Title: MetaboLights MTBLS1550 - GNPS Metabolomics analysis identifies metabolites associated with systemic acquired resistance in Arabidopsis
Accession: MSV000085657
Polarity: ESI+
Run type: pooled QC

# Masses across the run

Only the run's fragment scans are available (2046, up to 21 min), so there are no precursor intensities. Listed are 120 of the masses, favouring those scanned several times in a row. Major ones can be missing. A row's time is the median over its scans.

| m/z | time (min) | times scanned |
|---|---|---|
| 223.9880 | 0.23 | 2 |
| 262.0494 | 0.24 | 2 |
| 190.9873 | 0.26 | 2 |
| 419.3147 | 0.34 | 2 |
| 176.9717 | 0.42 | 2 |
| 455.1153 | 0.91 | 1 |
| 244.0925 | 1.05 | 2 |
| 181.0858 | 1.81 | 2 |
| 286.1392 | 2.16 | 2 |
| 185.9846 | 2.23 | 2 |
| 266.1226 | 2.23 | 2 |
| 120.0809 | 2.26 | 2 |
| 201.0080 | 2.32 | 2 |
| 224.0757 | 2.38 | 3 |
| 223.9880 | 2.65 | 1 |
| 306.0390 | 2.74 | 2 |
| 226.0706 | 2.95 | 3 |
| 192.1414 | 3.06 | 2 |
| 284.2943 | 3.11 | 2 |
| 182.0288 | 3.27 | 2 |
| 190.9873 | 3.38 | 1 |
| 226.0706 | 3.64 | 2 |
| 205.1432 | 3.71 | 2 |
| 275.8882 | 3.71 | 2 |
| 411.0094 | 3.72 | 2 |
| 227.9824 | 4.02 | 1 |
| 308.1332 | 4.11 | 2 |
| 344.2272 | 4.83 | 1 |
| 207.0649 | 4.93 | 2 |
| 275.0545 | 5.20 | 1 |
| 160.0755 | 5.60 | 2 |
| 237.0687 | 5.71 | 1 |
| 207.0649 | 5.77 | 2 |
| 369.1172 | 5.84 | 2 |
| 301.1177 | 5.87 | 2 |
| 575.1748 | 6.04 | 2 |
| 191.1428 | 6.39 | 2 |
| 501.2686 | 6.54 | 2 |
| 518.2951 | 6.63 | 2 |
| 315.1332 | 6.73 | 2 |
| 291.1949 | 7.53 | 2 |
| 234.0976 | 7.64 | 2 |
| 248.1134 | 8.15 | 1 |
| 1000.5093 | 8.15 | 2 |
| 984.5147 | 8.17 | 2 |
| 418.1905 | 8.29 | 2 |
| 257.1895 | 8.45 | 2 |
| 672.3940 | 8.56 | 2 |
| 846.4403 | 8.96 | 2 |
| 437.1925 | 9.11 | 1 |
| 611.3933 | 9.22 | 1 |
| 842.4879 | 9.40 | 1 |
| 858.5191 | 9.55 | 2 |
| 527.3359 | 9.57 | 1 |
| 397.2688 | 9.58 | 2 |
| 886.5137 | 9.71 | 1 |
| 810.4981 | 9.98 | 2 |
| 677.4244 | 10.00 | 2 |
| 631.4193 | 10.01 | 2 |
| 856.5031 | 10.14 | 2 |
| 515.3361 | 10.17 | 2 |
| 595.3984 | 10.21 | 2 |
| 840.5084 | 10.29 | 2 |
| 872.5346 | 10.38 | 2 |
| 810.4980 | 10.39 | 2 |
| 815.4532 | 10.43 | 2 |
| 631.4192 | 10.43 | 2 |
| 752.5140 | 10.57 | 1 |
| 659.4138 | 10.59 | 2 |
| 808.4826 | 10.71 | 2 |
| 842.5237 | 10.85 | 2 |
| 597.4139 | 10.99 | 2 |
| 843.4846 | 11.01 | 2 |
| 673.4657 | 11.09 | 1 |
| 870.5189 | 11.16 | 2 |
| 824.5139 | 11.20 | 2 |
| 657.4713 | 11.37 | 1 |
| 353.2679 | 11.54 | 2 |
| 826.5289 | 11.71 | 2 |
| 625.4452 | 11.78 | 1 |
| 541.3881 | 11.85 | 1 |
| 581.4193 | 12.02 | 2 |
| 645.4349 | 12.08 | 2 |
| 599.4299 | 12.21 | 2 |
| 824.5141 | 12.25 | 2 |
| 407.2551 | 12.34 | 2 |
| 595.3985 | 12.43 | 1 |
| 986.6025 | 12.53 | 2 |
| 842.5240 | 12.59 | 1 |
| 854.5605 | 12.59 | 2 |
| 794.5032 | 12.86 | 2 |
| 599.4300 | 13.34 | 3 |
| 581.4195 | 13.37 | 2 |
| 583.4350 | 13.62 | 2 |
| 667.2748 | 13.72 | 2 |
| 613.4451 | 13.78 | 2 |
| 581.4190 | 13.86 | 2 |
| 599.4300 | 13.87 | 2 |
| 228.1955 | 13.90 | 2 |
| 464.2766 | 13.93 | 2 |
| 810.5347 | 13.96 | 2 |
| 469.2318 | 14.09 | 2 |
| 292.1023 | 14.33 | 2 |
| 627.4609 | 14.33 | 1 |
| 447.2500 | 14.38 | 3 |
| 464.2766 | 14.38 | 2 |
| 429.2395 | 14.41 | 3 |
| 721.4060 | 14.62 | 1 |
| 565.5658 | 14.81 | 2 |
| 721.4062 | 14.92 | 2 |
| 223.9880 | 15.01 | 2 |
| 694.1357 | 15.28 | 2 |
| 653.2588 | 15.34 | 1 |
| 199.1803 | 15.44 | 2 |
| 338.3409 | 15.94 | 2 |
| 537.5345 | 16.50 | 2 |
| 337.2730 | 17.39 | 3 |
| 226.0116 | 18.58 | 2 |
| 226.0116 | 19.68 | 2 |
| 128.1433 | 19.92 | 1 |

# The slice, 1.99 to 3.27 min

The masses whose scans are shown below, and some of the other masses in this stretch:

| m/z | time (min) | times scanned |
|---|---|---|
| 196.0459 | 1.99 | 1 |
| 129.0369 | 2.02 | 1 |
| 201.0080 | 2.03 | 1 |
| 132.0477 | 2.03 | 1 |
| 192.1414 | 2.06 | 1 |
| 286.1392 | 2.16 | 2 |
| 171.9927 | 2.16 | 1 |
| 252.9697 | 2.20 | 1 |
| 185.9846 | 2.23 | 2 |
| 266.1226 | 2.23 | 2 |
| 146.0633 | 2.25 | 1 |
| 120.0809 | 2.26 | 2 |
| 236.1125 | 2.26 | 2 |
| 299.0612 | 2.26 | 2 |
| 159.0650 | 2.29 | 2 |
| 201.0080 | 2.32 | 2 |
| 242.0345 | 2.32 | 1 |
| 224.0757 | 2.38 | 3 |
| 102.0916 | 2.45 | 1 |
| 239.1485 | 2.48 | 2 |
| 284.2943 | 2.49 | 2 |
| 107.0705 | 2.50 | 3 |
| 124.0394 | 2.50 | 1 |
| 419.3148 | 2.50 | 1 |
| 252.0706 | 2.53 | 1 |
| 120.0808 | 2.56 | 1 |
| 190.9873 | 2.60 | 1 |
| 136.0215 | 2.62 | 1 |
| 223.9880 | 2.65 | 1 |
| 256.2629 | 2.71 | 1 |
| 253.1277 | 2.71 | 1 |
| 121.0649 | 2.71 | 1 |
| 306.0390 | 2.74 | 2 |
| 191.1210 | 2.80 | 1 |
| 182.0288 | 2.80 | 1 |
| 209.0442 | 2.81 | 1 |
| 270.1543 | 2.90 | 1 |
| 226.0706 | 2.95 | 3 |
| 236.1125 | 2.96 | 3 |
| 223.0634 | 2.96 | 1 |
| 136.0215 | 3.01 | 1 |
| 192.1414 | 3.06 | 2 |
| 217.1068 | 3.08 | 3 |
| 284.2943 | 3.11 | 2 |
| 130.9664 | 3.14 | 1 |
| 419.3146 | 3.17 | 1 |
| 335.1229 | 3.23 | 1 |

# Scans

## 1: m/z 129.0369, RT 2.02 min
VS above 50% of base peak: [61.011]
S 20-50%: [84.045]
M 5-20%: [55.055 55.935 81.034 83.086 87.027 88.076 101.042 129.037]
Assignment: Ion formula C6H9OS+; adduct and structure open. A better scan would help confirm this.
Annotated peaks:
  55.055 C4H7+ loss of C2H2OS
  61.011 C2H5S+ loss of C4H4O
  81.034 C5H5O+ loss of CH4S
  87.027 C4H7S+ loss of C2H2O
  101.042 C5H9S+ loss of CO
  129.037 precursor
Possible structures for C6H10O2S [M+H-H2O]+ (probability):
  5-methylsulfanylpent-2-enoic acid, CSCCC=CC(=O)O (0.40)
  5-(methylsulfanylmethyl)oxolan-2-one, CSCC1CCC(=O)O1 (0.03)
  none of these (0.57)

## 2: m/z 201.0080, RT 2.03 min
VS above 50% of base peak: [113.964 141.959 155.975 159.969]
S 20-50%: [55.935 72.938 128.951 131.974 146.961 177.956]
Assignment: Reads as inorganic or metal-containing ion.

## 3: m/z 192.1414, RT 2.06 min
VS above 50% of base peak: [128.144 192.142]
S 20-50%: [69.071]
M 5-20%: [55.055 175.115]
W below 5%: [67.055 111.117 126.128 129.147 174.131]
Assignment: Tentatively 8-aminooctyl-methyl-oxidosulfanium, C[S+]([O-])CCCCCCCCN or a related isomer (C9H21NOS, [M+H]+).
Annotated peaks:
  55.055 C4H7+
  67.055 C5H7+
  69.071 C5H9+
  111.117 C8H15+
  126.128 C8H16N+
  128.144 C8H18N+ loss of CH4OS
  174.131 C9H20NS+ loss of H2O
  175.115 C9H19OS+ loss of NH3
  192.142 precursor
Possible structures for C9H21NOS [M+H]+ (probability):
  8-aminooctyl-methyl-oxidosulfanium, C[S+]([O-])CCCCCCCCN (0.45)
  none of these (0.55)

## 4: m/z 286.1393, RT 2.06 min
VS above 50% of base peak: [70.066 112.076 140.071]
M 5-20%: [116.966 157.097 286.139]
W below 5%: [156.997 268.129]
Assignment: C12H20N3O5+; most likely C12H19N3O5 as [M+H]+. No structure assigned. Likely class: Carboxylic acids and derivatives.
Annotated peaks:
  70.066 C4H8N+
  112.076 C6H10NO+
  140.071 C7H10NO2+
  157.097 C7H13N2O2+
  286.139 precursor
Possible structures for C12H19N3O5 [M+H]+ (probability):
  CC(=O)N1CCCC1C(=O)NC(CCC(N)=O)C(=O)O (in silico) (0.15)
  none of these (0.85)

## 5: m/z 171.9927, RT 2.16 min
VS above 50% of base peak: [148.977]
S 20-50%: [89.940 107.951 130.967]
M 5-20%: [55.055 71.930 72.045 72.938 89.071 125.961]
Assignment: Reads as inorganic or metal-containing ion.

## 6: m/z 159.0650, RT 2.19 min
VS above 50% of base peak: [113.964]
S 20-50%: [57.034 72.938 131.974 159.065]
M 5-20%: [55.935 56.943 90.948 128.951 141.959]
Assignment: Ion formula C7H11O4+; adduct and structure open. Possibly formed in the source. Some main peaks are unassigned, so the spectrum may be mixed.

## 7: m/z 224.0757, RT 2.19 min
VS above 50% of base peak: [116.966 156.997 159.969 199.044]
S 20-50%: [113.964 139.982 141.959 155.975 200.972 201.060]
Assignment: No confident match or formula.

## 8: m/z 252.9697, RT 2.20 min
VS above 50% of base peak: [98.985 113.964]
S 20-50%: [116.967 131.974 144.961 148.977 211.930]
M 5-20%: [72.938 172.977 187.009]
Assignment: Reads as inorganic or metal-containing ion.

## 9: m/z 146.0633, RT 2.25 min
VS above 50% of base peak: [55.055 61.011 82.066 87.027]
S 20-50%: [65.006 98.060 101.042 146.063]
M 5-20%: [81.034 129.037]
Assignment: Tentatively 5-methylsulfinylpentyl nitrile, C[S+]([O-])CCCCC#N (C6H11NOS, [M+H]+). Likely class: Sulfoxides.
Annotated peaks:
  55.055 C4H7+ loss of C2H5NOS
  61.011 C2H5S+ loss of C4H7NO
  65.006 CH5OS+ loss of C5H7N
  81.034 C5H5O+
  82.066 C5H8N+ loss of CH4OS
  87.027 C4H7S+ loss of C2H5NO
  98.060 C5H8NO+ loss of CH4S
  101.042 C5H9S+ loss of CH3NO
  129.037 C6H9OS+ loss of NH3
  146.063 precursor
Possible structures for C6H11NOS [M+H]+ (probability):
  5-methylsulfinylpentyl nitrile, C[S+]([O-])CCCCC#N (0.66)
  none of these (0.34)

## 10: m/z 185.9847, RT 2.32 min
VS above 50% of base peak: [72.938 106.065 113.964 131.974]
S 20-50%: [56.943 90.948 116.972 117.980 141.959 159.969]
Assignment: Reads as inorganic or metal-containing ion.

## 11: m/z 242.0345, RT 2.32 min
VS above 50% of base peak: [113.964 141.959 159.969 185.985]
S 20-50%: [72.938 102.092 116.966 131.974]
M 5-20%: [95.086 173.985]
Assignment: Reads as inorganic or metal-containing ion.

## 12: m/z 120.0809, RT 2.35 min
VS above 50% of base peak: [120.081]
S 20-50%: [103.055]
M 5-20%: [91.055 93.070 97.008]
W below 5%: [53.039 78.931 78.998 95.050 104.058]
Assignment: Ion formula C8H10N+; adduct and structure open.
Annotated peaks:
  53.039 C4H5+ loss of C4H5N
  91.055 C7H7+ loss of CH3N
  93.070 C7H9+ loss of HCN
  103.055 C8H7+ loss of NH3
  120.081 precursor

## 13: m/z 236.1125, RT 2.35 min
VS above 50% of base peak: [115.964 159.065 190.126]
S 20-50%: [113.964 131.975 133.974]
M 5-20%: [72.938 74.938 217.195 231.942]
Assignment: Ion formula C9H18NO6+; adduct and structure open. A better scan would help confirm this. Some main peaks are unassigned, so the spectrum may be mixed.

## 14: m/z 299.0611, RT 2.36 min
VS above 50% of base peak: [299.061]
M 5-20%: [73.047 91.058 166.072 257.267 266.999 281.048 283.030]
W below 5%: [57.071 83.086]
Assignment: Probably not a sample metabolite as such: iron adduct ion, FeC9H23O5S+.

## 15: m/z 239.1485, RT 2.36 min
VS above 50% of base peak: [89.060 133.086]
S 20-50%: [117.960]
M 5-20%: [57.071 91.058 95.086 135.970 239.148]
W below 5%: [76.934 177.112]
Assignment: Tentatively pentaethylene glycol, OCCOCCOCCOCCOCCO or a related isomer (C10H22O6, [M+H]+).
Annotated peaks:
  57.071 C4H9+
  89.060 C4H9O2+
  95.086 C7H11+
  133.086 C6H13O3+
  177.112 C8H17O4+ loss of C2H6O2
  239.148 precursor
Possible structures for C10H22O6 [M+H]+ (probability):
  pentaethylene glycol, OCCOCCOCCOCCOCCO (0.45)
  none of these (0.55)

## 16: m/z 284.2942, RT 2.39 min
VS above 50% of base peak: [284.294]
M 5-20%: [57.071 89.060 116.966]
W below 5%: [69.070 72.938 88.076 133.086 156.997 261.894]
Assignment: Ion formula C18H38NO+; adduct and structure open.

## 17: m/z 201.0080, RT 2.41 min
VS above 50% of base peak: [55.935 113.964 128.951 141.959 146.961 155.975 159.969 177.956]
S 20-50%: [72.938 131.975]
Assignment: Reads as inorganic or metal-containing ion.

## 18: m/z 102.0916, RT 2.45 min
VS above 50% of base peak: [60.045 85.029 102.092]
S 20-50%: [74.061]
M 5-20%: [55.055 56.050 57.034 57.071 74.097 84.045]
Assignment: Ion formula C5H12NO+; adduct and structure open.
Annotated peaks:
  55.055 C4H7+ loss of CH5NO
  56.050 C3H6N+ loss of C2H6O
  57.034 C3H5O+ loss of C2H7N
  57.071 C4H9+ loss of CH3NO
  60.045 C2H6NO+ loss of C3H6
  74.061 C3H8NO+ loss of C2H4
  74.097 C4H12N+ loss of CO
  102.092 precursor

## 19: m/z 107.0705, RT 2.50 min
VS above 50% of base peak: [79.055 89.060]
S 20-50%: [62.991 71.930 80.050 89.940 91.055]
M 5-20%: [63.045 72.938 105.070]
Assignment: Ion formula C4H11O3+; adduct and structure open. Some main peaks are unassigned, so the spectrum may be mixed.

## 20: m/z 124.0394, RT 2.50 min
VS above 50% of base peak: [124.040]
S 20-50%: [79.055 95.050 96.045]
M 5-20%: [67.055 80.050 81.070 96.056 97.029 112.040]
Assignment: Tentative composition C6H6NO2+. The call may need more than this one scan.

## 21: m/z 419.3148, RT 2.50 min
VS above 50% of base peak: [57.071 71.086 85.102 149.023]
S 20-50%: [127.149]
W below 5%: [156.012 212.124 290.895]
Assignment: C26H43O4+; most likely C26H42O4 as [M+H]+. No structure assigned. Likely class: Benzene and substituted derivatives.
Annotated peaks:
  57.071 C4H9+
  71.086 C5H11+
  85.102 C6H13+
  127.149 C9H19+
  149.023 C8H5O3+

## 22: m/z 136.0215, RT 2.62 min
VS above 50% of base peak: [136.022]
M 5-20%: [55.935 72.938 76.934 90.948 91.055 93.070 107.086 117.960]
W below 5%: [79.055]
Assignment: Reads as inorganic or metal-containing ion.

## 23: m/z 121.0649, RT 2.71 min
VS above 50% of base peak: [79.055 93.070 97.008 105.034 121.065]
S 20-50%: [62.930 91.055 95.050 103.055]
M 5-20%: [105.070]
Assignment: Ion formula C8H9O+; adduct and structure open.
Annotated peaks:
  79.055 C6H7+ loss of C2H2O
  91.055 C7H7+ loss of CH2O
  93.070 C7H9+ loss of CO
  95.050 C6H7O+ loss of C2H2
  103.055 C8H7+ loss of H2O
  105.034 C7H5O+ loss of CH4
  121.065 precursor

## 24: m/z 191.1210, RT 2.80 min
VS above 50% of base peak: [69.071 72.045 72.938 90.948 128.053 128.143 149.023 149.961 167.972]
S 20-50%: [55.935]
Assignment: Small ions: 128.143 C8H18N+.

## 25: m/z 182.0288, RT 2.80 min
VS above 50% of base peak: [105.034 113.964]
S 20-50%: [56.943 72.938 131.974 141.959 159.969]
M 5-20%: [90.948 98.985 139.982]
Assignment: Reads as inorganic or metal-containing ion.

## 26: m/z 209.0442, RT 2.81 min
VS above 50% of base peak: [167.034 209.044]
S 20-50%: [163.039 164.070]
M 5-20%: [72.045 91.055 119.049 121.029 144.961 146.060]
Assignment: Ion formula C10H9O5+; adduct and structure open.
Annotated peaks:
  91.055 C7H7+
  119.049 C8H7O+ loss of C2H2O4
  121.029 C7H5O2+ loss of C3H4O3
  163.039 C9H7O3+ loss of CH2O2
  167.034 C8H7O4+ loss of C2H2O
  209.044 precursor

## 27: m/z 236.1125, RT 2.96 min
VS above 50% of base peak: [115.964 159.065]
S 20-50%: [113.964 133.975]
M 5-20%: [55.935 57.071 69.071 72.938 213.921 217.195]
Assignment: Likely triacetin, CC(=O)OCC(COC(C)=O)OC(C)=O or a close isomer (C9H14O6, [M+NH4]+).

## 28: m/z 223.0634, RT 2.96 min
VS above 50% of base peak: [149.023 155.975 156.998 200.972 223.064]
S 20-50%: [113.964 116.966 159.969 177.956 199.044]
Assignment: Not annotated.

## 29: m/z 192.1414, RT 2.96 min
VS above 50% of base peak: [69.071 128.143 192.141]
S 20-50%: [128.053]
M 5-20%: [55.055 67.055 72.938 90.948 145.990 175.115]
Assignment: [M+H]+ of C9H21NOS, probably 8-aminooctyl-methyl-oxidosulfanium, C[S+]([O-])CCCCCCCCN.
Annotated peaks:
  55.055 C4H7+
  67.055 C5H7+
  69.071 C5H9+
  128.143 C8H18N+ (*CCCCCCCCN)
  175.115 C9H19OS+ loss of NH3
  192.141 precursor
Possible structures for C9H21NOS [M+H]+ (probability):
  8-aminooctyl-methyl-oxidosulfanium, C[S+]([O-])CCCCCCCCN (0.75)
  none of these (0.25)

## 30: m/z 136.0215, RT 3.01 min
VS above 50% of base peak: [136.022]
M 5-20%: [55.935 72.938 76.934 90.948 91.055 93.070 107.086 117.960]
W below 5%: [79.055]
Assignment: Reads as inorganic or metal-containing ion.

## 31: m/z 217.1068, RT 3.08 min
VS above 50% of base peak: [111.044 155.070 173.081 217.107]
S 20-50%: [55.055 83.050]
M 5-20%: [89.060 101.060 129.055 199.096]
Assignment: Tentatively Lactone G (AA-DEG), O=C1CCCCC(=O)OCCOCCO1 (C10H16O5, [M+H]+).
Annotated peaks:
  55.055 C4H7+
  83.050 C5H7O+
  89.060 C4H9O2+
  101.060 C5H9O2+
  111.044 C6H7O2+
  129.055 C6H9O3+ loss of C4H8O2
  155.070 C8H11O3+ loss of C2H6O2
  173.081 C8H13O4+ loss of C2H4O
  199.096 C10H15O4+ loss of H2O
  217.107 precursor
Possible structures for C10H16O5 [M+H]+ (probability):
  Lactone G (AA-DEG), O=C1CCCCC(=O)OCCOCCO1 (0.61)
  none of these (0.39)

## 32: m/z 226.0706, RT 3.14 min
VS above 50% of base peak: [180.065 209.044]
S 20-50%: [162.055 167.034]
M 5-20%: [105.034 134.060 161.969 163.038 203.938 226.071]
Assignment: Ion formula C10H12NO5+; adduct and structure open. Likely class: Carboxylic acids and derivatives.
Annotated peaks:
  105.034 C7H5O+
  134.060 C8H8NO+ loss of C2H4O4
  162.055 C9H8NO2+ loss of CH2O2 + H2O
  163.038 C9H7O3+ loss of CH5NO2
  167.034 C8H7O4+ loss of C2H5NO
  180.065 C9H10NO3+ loss of CH2O2
  209.044 C10H9O5+ loss of NH3
  226.071 precursor

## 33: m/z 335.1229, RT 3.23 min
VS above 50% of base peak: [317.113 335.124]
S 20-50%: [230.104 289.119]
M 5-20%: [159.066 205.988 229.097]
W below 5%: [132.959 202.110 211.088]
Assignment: C16H19N2O6+; most likely C16H18N2O6 as [M+H]+. No structure assigned.
Annotated peaks:
  159.066 C7H11O4+
  211.088 C13H11N2O+
  229.097 C13H13N2O2+
  230.104 C13H14N2O2+•
  289.119 C15H17N2O4+ loss of CH2O2
  317.113 C16H17N2O5+ loss of H2O
  335.124 precursor

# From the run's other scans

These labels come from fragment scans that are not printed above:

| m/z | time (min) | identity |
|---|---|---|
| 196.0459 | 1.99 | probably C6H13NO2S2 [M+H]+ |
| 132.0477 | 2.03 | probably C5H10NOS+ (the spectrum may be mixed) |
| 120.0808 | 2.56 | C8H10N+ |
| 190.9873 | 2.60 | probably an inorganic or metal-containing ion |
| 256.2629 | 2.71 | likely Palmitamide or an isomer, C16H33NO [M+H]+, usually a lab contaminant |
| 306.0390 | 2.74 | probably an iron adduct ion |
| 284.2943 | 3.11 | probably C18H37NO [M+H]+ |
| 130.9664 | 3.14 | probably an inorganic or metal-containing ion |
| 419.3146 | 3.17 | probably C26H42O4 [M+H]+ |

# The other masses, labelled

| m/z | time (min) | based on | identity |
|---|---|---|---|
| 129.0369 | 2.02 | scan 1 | probably C6H9OS+ |
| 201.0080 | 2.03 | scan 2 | probably an inorganic or metal-containing ion |
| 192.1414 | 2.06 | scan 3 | tentatively 8-aminooctyl-methyl-oxidosulfanium or an isomer, C9H21NOS [M+H]+ |
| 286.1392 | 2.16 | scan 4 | probably C12H19N3O5 [M+H]+ |
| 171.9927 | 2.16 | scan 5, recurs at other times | probably an inorganic or metal-containing ion (perhaps background, or a peak's tail) |
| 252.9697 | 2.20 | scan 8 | probably an inorganic or metal-containing ion |
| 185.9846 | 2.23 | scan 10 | probably an inorganic or metal-containing ion |
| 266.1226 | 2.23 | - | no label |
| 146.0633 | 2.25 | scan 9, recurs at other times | tentatively 5-methylsulfinylpentyl nitrile, C6H11NOS [M+H]+ (perhaps background, or a peak's tail) |
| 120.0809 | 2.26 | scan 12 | C8H10N+ |
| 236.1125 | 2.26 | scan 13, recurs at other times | probably C9H18NO6+ (the spectrum may be mixed) (perhaps background, or a peak's tail) |
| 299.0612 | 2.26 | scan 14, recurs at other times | probably an iron adduct ion (perhaps background, or a peak's tail) |
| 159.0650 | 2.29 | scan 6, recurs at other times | probably C7H11O4+ (the spectrum may be mixed) (perhaps background, or a peak's tail) |
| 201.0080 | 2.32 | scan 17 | probably an inorganic or metal-containing ion |
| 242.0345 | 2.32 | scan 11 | probably an inorganic or metal-containing ion |
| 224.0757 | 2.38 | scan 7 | no label |
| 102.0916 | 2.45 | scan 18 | C5H12NO+ |
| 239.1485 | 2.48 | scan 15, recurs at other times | tentatively pentaethylene glycol or an isomer, C10H22O6 [M+H]+, usually a lab contaminant (perhaps background, or a peak's tail) |
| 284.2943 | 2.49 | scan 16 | probably C18H38NO+ |
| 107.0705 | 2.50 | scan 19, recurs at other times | probably C4H11O3+ (the spectrum may be mixed) (perhaps background, or a peak's tail) |
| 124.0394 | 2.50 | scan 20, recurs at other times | tentatively C6H6NO2+ (perhaps background, or a peak's tail) |
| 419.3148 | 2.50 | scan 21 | probably C26H42O4 [M+H]+ |
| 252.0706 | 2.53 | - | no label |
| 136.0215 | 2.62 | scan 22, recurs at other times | probably an inorganic or metal-containing ion (perhaps background, or a peak's tail) |
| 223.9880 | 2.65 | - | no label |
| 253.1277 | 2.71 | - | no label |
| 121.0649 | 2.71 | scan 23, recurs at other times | C8H9O+ (perhaps background, or a peak's tail) |
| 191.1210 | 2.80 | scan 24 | no label |
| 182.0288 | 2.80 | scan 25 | probably an inorganic or metal-containing ion |
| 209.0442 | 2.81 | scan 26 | C10H9O5+ |
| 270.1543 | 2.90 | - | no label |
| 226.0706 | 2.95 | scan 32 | C10H12NO5+ |
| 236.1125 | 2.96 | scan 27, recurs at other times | likely triacetin or an isomer, C9H14O6 [M+NH4]+ (perhaps background, or a peak's tail) |
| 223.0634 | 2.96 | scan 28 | no label |
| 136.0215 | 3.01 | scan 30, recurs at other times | probably an inorganic or metal-containing ion (perhaps background, or a peak's tail) |
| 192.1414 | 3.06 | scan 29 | likely 8-aminooctyl-methyl-oxidosulfanium, C9H21NOS [M+H]+ |
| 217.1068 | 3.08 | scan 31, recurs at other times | tentatively Lactone G (AA-DEG), C10H16O5 [M+H]+, usually a lab contaminant (perhaps background, or a peak's tail) |
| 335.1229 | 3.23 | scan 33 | probably C16H18N2O6 [M+H]+ |